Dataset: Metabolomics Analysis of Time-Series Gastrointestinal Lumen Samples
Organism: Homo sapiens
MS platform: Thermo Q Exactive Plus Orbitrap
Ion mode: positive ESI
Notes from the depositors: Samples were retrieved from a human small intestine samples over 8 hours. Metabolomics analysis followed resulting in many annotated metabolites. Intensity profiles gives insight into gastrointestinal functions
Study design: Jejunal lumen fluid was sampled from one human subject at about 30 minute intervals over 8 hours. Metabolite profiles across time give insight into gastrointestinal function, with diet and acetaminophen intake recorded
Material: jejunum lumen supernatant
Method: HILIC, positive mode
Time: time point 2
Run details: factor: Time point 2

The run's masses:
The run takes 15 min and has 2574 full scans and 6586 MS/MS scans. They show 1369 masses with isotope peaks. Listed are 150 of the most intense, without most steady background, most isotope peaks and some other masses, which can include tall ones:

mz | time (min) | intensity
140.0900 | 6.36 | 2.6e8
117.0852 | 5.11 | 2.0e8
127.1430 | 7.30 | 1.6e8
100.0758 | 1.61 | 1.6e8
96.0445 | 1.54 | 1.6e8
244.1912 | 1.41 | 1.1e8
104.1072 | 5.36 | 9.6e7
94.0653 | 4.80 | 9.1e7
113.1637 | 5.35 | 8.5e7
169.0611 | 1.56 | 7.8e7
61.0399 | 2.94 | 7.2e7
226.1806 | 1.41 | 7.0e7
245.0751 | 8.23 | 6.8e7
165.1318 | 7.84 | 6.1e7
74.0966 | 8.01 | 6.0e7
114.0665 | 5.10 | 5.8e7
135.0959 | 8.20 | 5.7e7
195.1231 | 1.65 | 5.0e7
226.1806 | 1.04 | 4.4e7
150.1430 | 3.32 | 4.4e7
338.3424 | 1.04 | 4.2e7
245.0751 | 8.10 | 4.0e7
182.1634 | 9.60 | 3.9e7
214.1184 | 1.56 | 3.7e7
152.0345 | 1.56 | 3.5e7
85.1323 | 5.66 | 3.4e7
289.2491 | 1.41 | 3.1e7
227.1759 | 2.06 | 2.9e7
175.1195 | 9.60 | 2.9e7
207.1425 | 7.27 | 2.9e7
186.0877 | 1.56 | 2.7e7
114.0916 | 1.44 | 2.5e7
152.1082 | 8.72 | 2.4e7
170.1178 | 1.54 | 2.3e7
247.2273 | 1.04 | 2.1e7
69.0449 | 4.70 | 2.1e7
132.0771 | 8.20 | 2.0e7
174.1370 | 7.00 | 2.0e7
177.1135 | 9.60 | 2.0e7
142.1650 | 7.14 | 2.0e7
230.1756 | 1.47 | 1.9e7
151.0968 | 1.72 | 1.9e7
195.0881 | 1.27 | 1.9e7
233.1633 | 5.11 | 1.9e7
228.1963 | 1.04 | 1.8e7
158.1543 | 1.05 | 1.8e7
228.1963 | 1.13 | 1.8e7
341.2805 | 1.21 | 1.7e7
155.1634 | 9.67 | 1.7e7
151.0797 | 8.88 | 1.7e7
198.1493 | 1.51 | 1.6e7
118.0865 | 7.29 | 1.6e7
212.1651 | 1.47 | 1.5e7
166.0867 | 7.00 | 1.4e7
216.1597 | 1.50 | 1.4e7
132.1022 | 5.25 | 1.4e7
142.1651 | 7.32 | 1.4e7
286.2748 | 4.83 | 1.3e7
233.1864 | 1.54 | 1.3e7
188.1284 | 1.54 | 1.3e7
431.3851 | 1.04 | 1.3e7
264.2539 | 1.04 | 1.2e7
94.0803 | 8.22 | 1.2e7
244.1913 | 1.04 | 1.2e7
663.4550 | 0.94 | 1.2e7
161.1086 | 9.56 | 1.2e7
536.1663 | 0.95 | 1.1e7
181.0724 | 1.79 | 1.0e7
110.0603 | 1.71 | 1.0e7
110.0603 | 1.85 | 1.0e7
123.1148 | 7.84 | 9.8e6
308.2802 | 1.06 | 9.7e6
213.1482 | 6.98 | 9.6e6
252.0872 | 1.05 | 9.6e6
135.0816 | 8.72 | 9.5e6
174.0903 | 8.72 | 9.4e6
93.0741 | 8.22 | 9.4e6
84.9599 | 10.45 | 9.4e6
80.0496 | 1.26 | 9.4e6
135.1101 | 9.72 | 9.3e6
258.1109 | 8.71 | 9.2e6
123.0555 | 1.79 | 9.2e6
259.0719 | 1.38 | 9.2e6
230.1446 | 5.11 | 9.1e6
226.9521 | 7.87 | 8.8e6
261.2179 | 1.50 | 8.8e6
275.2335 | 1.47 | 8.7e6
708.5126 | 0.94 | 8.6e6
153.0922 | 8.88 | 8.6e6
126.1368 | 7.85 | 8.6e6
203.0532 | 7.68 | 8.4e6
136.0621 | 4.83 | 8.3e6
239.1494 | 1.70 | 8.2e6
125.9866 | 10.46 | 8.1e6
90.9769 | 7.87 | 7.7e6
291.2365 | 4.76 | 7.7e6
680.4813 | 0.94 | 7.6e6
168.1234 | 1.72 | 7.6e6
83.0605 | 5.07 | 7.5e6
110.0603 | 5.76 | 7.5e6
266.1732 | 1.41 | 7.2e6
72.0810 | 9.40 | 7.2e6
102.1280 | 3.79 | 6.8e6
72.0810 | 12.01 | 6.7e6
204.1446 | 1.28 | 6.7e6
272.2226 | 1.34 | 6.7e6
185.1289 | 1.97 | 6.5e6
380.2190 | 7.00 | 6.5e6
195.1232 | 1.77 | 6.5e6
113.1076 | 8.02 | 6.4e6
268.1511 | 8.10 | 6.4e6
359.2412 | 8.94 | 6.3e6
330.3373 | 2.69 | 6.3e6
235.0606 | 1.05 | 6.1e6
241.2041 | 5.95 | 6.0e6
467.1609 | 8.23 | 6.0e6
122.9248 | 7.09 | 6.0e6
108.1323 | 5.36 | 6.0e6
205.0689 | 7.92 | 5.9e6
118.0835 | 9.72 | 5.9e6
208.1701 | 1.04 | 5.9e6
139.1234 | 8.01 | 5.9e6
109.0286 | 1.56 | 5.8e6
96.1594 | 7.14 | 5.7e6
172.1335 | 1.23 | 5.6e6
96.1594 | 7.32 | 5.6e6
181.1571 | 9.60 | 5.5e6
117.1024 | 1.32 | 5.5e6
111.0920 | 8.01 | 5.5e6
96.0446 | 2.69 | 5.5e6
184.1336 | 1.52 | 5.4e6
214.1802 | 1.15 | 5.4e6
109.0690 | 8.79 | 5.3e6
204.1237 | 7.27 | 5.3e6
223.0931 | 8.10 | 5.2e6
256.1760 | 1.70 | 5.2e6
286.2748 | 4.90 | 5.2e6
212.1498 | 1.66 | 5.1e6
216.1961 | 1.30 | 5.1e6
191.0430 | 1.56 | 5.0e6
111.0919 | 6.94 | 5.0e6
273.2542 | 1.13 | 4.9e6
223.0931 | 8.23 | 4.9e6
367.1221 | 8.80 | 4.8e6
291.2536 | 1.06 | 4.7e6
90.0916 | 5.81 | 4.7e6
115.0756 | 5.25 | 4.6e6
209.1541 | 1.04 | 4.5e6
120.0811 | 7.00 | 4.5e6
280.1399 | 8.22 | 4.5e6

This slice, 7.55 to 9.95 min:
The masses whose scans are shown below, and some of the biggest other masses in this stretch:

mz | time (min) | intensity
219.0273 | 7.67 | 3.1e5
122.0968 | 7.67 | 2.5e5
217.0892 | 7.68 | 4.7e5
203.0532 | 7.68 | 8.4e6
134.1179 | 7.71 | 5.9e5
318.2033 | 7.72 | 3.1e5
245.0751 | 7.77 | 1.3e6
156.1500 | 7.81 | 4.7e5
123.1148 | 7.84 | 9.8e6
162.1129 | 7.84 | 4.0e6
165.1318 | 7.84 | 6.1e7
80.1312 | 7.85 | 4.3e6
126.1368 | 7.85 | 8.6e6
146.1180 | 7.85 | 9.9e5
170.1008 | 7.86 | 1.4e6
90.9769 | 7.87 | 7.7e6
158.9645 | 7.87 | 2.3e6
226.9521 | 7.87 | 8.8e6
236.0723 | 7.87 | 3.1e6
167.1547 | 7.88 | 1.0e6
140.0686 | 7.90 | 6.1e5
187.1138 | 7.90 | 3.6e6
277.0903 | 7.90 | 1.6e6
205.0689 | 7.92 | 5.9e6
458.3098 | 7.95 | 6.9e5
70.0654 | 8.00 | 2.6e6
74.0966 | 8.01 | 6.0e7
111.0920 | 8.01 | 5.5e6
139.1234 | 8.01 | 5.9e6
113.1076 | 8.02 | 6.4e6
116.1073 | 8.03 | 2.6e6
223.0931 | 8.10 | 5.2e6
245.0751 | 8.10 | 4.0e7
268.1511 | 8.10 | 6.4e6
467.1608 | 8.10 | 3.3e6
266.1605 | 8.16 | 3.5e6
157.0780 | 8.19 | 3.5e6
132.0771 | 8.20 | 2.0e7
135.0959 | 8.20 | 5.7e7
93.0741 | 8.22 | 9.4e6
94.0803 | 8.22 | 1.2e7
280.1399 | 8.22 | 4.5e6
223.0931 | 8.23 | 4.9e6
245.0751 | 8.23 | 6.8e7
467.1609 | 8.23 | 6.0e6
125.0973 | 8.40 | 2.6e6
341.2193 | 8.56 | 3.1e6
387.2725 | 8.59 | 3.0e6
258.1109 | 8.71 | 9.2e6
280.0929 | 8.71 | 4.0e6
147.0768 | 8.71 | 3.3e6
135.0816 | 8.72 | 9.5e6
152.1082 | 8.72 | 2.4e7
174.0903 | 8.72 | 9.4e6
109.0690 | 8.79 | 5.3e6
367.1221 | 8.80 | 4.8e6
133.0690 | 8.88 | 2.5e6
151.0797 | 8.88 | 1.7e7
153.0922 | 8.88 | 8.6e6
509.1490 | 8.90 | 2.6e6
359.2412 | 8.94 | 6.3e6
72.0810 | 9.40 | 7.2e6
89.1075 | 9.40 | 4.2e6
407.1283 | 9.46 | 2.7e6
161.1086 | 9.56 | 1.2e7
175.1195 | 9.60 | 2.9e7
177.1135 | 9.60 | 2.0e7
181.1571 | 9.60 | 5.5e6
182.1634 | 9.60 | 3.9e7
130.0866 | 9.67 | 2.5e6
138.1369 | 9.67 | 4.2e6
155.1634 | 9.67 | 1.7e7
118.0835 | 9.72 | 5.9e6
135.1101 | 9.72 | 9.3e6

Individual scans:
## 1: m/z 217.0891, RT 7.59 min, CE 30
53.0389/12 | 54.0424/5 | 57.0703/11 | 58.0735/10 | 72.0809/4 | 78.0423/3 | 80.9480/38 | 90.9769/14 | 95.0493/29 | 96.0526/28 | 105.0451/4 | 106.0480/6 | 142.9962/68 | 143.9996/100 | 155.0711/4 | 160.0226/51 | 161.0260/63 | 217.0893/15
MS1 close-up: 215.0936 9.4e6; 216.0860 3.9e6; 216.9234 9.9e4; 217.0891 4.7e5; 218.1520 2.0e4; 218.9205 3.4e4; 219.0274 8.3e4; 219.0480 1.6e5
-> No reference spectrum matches. Formula: undetermined. Precursor loses C4H8 to 161.0260. Low-mass fragments fit 95.0493 C6H7O+, 57.0703 C4H9+, 53.0389 C4H5+.

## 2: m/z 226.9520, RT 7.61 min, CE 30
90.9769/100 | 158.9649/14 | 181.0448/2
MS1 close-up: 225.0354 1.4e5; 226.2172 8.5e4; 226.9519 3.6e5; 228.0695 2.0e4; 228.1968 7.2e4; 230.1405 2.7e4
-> Reads as salt cluster ion.

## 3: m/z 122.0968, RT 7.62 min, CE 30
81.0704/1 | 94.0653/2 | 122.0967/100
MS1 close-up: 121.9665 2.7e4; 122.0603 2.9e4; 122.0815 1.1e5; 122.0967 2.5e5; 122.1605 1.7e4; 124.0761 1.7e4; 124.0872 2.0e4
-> Ion formula C8H12N+; adduct and structure open. This scan alone may not settle the call.
Annotated peaks: 122.0967: precursor; 94.0653: C6H8N+ loss of C2H4; 81.0704: C6H9+ loss of C2H3N

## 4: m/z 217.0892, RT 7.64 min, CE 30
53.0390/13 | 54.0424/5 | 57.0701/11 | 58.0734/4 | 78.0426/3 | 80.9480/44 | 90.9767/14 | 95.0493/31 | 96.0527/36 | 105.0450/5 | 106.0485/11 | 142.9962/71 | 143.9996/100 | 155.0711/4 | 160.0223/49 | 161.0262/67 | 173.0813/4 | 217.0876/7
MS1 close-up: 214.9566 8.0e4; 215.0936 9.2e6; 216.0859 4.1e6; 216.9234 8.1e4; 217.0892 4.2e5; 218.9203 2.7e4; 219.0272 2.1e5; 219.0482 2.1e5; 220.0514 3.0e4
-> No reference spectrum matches. Formula: undetermined. Precursor loses C4H8 to 161.0262. Low-mass fragments fit 95.0493 C6H7O+, 57.0701 C4H9+, 53.0390 C4H5+.

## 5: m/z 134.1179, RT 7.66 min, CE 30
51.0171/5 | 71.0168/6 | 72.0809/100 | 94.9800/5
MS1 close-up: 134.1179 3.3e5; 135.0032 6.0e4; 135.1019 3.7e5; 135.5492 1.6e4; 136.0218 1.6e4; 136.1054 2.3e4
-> Ion C6H16NO2+, likely [M+H]+ of C6H15NO2; structure open.
Structure candidates for C6H15NO2 [M+H]+, most likely first: 2-(2-(Dimethylamino)ethoxy)ethanol, CN(C)CCOCCO: 26%; 2-(3-amino-2-methylpropoxy)ethanol, CC(CN)COCCO: 5%; none of these: 69%
Annotated peaks: 72.0809: C4H10N+ loss of C2H6O2

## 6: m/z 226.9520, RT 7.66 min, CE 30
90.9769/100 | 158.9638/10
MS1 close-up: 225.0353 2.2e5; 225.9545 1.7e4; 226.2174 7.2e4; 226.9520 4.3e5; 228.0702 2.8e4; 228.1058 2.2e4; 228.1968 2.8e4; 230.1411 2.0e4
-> Reads as salt cluster ion. This scan alone may not settle the call.

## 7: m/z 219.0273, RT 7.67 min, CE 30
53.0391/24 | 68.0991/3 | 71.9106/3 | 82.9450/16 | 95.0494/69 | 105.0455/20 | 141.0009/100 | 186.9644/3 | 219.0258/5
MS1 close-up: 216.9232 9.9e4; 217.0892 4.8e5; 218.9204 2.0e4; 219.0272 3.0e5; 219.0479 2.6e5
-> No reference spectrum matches. Formula: undetermined. Low-mass fragments fit 95.0494 C6H7O+, 53.0391 C4H5+.

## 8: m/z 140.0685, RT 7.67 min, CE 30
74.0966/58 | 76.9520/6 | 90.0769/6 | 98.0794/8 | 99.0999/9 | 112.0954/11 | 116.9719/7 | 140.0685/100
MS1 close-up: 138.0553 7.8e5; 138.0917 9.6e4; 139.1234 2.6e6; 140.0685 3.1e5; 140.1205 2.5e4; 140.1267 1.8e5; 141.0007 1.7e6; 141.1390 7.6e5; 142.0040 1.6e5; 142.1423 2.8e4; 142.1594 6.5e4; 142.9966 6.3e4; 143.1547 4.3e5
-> Ion formula probably C5H11NNaO2+. Another ion of the same compound would help confirm this.

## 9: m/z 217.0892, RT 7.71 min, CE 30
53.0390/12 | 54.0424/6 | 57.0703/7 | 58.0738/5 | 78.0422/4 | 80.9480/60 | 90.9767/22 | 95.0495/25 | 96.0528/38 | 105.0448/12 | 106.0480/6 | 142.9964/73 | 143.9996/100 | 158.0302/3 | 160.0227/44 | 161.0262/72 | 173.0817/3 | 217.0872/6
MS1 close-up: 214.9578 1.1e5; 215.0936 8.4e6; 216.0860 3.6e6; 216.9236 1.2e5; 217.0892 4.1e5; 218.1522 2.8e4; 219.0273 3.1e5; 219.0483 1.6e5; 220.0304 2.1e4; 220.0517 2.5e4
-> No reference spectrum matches. Formula: undetermined. Precursor loses C4H8 to 161.0262. Low-mass fragments fit 95.0495 C6H7O+, 57.0703 C4H9+, 53.0390 C4H5+.

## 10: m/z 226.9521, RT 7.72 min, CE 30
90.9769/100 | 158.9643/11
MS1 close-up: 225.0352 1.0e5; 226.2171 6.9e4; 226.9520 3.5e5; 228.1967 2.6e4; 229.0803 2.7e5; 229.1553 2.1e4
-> Reads as salt cluster ion.

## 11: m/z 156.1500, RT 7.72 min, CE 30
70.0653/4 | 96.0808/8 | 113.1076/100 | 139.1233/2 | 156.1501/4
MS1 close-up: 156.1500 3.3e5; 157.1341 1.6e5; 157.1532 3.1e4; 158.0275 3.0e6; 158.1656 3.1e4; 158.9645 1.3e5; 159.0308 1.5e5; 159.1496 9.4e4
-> Ion C8H18N3+, likely [M+H]+ of C8H17N3; structure open.
Structure candidates for C8H17N3 [M+H]+, most likely first: 1-[2-(aziridin-1-yl)ethyl]piperazine, C1CN(CCN2CC2)CCN1: 10%; none of these: 90%
Annotated peaks: 156.1501: precursor; 113.1076: C6H13N2+ loss of C2H5N; 96.0808: C6H10N+ loss of C2H8N2; 70.0653: C4H8N+ loss of C4H10N2

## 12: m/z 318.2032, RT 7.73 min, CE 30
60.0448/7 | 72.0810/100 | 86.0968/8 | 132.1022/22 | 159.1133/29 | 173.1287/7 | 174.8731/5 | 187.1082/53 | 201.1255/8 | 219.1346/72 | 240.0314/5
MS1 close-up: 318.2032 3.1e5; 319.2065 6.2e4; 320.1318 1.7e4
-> Ion C14H28N3O5+, likely [M+H]+ of C14H27N3O5; structure open. Class: Polypeptides.
Annotated peaks: 219.1346: C9H19N2O4+ loss of C5H9NO; 187.1082: C8H15N2O3+ loss of C6H13NO2; 173.1287: C8H17N2O2+ loss of C6H11NO3; 159.1133: C7H15N2O2+ loss of C7H13NO3; 132.1022: C6H14NO2+ loss of C8H14N2O3; 86.0968: C5H12N+; 72.0810: C4H10N+; 60.0448: C2H6NO+

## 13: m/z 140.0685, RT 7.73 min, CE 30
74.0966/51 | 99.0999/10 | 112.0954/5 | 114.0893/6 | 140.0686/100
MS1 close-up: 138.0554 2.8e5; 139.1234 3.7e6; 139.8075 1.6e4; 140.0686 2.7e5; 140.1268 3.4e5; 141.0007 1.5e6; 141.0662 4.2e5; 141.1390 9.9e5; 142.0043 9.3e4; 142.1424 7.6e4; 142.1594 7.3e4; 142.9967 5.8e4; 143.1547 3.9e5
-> Ion formula probably C5H11NNaO2+. May be an in-source fragment. The spectrum may be mixed.

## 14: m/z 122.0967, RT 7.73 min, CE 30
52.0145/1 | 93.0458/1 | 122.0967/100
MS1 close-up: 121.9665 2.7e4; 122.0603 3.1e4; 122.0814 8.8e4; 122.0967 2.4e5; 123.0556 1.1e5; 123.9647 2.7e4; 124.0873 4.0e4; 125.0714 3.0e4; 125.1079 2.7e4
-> Ion formula probably C8H12N+. This scan alone may not settle the call.

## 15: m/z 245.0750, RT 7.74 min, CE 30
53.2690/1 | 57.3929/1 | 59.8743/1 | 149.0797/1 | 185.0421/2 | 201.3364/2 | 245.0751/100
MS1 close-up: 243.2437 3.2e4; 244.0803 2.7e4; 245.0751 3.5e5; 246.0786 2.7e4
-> Ion formula probably C7H14N2NaO6+. This scan alone may not settle the call.

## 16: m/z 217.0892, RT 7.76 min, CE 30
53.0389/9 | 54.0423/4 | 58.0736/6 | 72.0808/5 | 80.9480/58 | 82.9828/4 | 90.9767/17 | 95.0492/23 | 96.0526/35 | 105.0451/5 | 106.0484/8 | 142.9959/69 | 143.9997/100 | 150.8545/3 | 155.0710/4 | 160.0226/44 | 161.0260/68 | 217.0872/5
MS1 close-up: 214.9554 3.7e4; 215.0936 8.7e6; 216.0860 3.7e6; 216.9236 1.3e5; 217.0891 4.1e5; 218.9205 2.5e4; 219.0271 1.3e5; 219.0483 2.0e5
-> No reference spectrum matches. Formula: undetermined. Precursor loses C4H8 to 161.0260. Low-mass fragments fit 95.0492 C6H7O+, 53.0389 C4H5+.

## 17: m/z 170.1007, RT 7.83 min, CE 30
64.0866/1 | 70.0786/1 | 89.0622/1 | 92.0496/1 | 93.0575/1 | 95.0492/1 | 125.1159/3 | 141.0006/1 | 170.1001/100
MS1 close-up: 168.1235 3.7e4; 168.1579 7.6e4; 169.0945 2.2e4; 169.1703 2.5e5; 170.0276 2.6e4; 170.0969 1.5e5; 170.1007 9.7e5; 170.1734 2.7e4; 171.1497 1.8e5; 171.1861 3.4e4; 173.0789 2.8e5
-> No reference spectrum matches. Formula: undetermined.

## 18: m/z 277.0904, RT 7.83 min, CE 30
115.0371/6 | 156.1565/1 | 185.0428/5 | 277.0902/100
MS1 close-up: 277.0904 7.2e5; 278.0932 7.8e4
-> Ion C9H18NaO8+, likely [M+Na]+ of C9H18O8; structure open. Class: Glycerolipids.
Structure candidates for C9H18O8 [M+Na]+, most likely first: OCC(O)COC1OC(CO)C(O)C(O)C1O: 43%; 2-(alpha-galactosyl)glycerol, OCC(CO)OC1OC(CO)C(O)C(O)C1O: 29%; none of these: 28%
Annotated peaks: 277.0902: precursor; 185.0428: C6H10NaO5+ loss of C3H8O3; 115.0371: C3H8NaO3+ loss of C6H10O5

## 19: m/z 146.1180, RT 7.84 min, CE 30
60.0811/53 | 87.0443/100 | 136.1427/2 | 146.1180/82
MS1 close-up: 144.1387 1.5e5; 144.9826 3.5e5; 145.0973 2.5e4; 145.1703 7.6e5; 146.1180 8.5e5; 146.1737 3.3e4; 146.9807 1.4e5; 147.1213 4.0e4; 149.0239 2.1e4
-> Ion formula C7H16NO2+; adduct and structure open.
Annotated peaks: 146.1180: precursor; 87.0443: C4H7O2+ loss of C3H9N; 60.0811: C3H10N+ loss of C4H6O2

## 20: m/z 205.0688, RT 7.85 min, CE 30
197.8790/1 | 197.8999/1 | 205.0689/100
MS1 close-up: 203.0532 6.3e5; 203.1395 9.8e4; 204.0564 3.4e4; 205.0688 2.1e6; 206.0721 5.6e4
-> Ion formula C6H14NaO6+; adduct and structure open. Another ion of the same compound would help confirm this.

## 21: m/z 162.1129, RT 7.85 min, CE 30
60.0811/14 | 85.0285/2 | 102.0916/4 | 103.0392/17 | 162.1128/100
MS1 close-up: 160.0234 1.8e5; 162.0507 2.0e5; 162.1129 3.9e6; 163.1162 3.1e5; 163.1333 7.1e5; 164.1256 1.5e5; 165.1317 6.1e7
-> Ion formula C7H16NO3+; adduct and structure open.
Annotated peaks: 162.1128: precursor; 103.0392: C4H7O3+ loss of C3H9N; 102.0916: C5H12NO+ loss of C2H4O2; 85.0285: C4H5O2+; 60.0811: C3H10N+ loss of C4H6O3

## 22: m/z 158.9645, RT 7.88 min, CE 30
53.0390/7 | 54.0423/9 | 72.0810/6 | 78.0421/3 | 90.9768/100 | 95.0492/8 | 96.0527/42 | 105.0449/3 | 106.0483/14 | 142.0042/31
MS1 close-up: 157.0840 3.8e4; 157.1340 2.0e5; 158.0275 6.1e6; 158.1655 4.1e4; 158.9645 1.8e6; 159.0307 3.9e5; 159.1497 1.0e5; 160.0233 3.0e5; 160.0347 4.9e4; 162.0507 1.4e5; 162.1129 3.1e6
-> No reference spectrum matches. Formula: undetermined.

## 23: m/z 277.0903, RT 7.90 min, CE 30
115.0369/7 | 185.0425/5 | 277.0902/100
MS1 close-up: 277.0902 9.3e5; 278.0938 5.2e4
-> Ion C9H18NaO8+, likely [M+Na]+ of C9H18O8; structure open. Class: Glycerolipids.
Structure candidates for C9H18O8 [M+Na]+, most likely first: OCC(O)COC1OC(CO)C(O)C(O)C1O: 43%; 2-(alpha-galactosyl)glycerol, OCC(CO)OC1OC(CO)C(O)C(O)C1O: 29%; none of these: 28%
Annotated peaks: 277.0902: precursor; 185.0425: C6H10NaO5+ loss of C3H8O3; 115.0369: C3H8NaO3+ loss of C6H10O5

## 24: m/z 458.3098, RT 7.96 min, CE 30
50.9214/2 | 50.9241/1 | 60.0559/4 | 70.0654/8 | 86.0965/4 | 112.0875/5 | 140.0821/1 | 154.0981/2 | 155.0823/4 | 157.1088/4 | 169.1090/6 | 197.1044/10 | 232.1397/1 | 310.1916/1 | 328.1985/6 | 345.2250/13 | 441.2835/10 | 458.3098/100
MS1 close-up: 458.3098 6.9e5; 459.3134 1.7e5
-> Ion C20H40N7O5+, likely [M+H]+ of C20H39N7O5; structure open.
Annotated peaks: 458.3098: precursor; 441.2835: C20H37N6O5+ loss of NH3; 345.2250: C14H29N6O4+ loss of C6H11NO; 328.1985: C14H26N5O4+ loss of C6H14N2O; 197.1044: C8H13N4O2+; 169.1090: C7H13N4O+; 157.1088: C6H13N4O+; 155.0823: C7H11N2O2+; 154.0981: C7H12N3O+; 140.0821: C6H10N3O+; 112.0875: C5H10N3+; 86.0965: C5H12N+; 70.0654: C4H8N+

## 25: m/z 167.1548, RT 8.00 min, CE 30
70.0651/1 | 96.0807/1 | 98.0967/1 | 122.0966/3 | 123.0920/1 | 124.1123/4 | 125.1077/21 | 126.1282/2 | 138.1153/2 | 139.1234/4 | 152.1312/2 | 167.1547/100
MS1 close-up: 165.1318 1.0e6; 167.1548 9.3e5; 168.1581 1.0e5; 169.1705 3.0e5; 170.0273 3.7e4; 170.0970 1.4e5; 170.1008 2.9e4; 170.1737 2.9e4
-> Ion formula C10H19N2+; adduct and structure open.
Annotated peaks: 167.1547: precursor; 139.1234: C8H15N2+ loss of C2H4; 126.1282: C8H16N+ loss of C2H3N; 125.1077: C7H13N2+ loss of C3H6; 124.1123: C8H14N+ loss of C2H5N; 122.0966: C8H12N+ loss of C2H7N; 70.0651: C4H8N+ loss of C6H11N

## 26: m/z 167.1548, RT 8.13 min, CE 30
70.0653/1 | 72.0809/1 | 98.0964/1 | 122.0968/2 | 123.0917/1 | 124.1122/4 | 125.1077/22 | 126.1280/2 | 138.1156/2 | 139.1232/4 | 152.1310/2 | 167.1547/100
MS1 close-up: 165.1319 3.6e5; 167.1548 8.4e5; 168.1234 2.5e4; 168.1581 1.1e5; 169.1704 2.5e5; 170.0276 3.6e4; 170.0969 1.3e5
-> Ion formula C10H19N2+; adduct and structure open.
Annotated peaks: 167.1547: precursor; 139.1232: C8H15N2+ loss of C2H4; 126.1280: C8H16N+ loss of C2H3N; 125.1077: C7H13N2+ loss of C3H6; 124.1122: C8H14N+ loss of C2H5N; 122.0968: C8H12N+ loss of C2H7N; 70.0653: C4H8N+ loss of C6H11N

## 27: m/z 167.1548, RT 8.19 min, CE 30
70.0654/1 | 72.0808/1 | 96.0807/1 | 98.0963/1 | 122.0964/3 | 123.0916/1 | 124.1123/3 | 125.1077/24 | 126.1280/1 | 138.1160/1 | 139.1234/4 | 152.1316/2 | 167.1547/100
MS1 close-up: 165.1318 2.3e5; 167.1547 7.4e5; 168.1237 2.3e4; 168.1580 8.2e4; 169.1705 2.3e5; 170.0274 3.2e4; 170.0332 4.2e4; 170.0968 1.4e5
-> Ion formula C10H19N2+; adduct and structure open.
Annotated peaks: 167.1547: precursor; 139.1234: C8H15N2+ loss of C2H4; 125.1077: C7H13N2+ loss of C3H6; 124.1123: C8H14N+ loss of C2H5N; 122.0964: C8H12N+ loss of C2H7N; 70.0654: C4H8N+ loss of C6H11N

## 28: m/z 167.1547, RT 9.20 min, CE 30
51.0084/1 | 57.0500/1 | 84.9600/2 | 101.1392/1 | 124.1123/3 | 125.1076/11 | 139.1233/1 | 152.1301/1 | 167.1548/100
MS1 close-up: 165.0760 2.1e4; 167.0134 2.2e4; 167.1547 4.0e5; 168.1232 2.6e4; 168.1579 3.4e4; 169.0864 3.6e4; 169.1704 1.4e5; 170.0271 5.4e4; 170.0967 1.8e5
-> Ion formula C10H19N2+; adduct and structure open.
Annotated peaks: 167.1548: precursor; 139.1233: C8H15N2+ loss of C2H4; 125.1076: C7H13N2+ loss of C3H6; 124.1123: C8H14N+ loss of C2H5N

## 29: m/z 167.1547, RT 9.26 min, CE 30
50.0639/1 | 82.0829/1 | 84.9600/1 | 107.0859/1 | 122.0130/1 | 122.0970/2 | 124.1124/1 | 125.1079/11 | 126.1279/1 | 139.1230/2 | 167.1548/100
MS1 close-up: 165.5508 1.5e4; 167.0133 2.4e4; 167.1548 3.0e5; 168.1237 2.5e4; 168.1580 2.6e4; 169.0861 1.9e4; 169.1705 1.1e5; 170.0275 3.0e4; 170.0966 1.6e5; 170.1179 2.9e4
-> Ion formula C10H19N2+; adduct and structure open.
Annotated peaks: 167.1548: precursor; 139.1230: C8H15N2+ loss of C2H4; 126.1279: C8H16N+ loss of C2H3N; 125.1079: C7H13N2+ loss of C3H6; 124.1124: C8H14N+ loss of C2H5N; 122.0970: C8H12N+ loss of C2H7N; 107.0859: C8H11+ loss of C2H8N2

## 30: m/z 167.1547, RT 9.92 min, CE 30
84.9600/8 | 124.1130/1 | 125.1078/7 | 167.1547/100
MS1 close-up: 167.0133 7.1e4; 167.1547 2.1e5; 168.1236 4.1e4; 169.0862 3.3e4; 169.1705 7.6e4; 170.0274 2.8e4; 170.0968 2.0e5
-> Ion formula probably C10H19N2+.
Annotated peaks: 167.1547: precursor; 125.1078: C7H13N2+ loss of C3H6; 124.1130: C8H14N+ loss of C2H5N

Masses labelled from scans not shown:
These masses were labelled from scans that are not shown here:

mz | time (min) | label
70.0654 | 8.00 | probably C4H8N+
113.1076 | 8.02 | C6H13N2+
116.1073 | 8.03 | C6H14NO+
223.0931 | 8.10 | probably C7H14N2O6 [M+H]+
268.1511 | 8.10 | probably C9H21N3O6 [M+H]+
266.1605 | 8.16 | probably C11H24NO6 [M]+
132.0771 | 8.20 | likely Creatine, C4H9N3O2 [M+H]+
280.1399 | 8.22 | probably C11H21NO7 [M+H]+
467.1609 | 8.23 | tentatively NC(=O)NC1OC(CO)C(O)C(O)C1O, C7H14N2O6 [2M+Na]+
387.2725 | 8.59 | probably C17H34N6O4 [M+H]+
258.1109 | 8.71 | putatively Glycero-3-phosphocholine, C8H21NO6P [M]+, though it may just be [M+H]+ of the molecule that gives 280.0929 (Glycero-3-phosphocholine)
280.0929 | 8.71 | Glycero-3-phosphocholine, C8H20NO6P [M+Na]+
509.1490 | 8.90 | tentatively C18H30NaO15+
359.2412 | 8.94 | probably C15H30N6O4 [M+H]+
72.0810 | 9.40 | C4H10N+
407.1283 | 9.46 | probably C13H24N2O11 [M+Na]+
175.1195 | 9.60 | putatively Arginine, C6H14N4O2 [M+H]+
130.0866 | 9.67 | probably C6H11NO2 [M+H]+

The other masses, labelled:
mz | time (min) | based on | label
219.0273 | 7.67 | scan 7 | unknown
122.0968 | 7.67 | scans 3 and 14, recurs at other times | probably C8H12N+ (perhaps background, or a peak's tail)
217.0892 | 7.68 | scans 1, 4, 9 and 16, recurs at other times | unknown (perhaps background, or a peak's tail)
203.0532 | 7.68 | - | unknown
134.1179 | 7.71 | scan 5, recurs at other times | probably C6H15NO2 [M+H]+ (perhaps background, or a peak's tail)
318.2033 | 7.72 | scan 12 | probably C14H27N3O5 [M+H]+
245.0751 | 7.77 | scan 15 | tentatively C7H14N2NaO6+
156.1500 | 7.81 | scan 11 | probably C8H17N3 [M+H]+
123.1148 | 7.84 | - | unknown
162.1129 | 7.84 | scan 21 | C7H16NO3+
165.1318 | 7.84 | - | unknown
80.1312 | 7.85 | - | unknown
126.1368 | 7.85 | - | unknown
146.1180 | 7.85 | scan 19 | C7H16NO2+
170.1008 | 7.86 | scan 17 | unknown
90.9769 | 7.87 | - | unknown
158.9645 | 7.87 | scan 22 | unknown
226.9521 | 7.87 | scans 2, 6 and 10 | probably a salt cluster ion
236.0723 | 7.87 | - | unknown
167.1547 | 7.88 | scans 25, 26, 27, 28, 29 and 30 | C10H19N2+
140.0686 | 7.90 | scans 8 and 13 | tentatively C5H11NNaO2+
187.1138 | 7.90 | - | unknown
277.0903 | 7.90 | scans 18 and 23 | probably C9H18O8 [M+Na]+
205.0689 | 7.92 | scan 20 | probably C6H14NaO6+
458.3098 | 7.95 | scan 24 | probably C20H39N7O5 [M+H]+
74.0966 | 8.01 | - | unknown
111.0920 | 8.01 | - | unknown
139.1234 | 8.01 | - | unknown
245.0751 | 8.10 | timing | probably [M+Na]+ of the molecule that gives 223.0931 (C7H14N2O6)
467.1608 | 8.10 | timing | probably [2M+Na]+ of the molecule that gives 223.0931 (C7H14N2O6)
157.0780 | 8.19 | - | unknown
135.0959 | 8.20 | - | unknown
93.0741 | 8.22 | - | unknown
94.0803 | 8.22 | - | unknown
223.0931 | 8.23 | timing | probably [M+H]+ of the molecule that gives 467.1609 (tentatively NC(=O)NC1OC(CO)C(O)C(O)C1O)
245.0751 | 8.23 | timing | probably [M+Na]+ of the molecule that gives 467.1609 (tentatively NC(=O)NC1OC(CO)C(O)C(O)C1O)
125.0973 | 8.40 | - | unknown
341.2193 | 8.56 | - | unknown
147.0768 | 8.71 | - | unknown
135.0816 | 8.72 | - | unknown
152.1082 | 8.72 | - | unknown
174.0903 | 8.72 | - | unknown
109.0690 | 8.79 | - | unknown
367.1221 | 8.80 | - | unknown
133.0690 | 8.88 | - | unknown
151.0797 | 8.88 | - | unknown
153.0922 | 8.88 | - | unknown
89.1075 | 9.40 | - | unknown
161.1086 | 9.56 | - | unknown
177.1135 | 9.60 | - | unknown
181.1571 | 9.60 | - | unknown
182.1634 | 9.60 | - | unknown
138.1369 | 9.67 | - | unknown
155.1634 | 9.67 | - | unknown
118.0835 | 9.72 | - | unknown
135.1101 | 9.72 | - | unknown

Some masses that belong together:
- At 8.10 min, 3 masses probably come from one molecule, C7H14N2O6: 223.0931 [M+H]+, 245.0751 [M+Na]+ and 467.1608 [2M+Na]+.
- At 8.23 min, 3 masses probably come from one molecule, tentatively NC(=O)NC1OC(CO)C(O)C(O)C1O (C7H14N2O6): 467.1609 [2M+Na]+, 223.0931 [M+H]+ and 245.0751 [M+Na]+.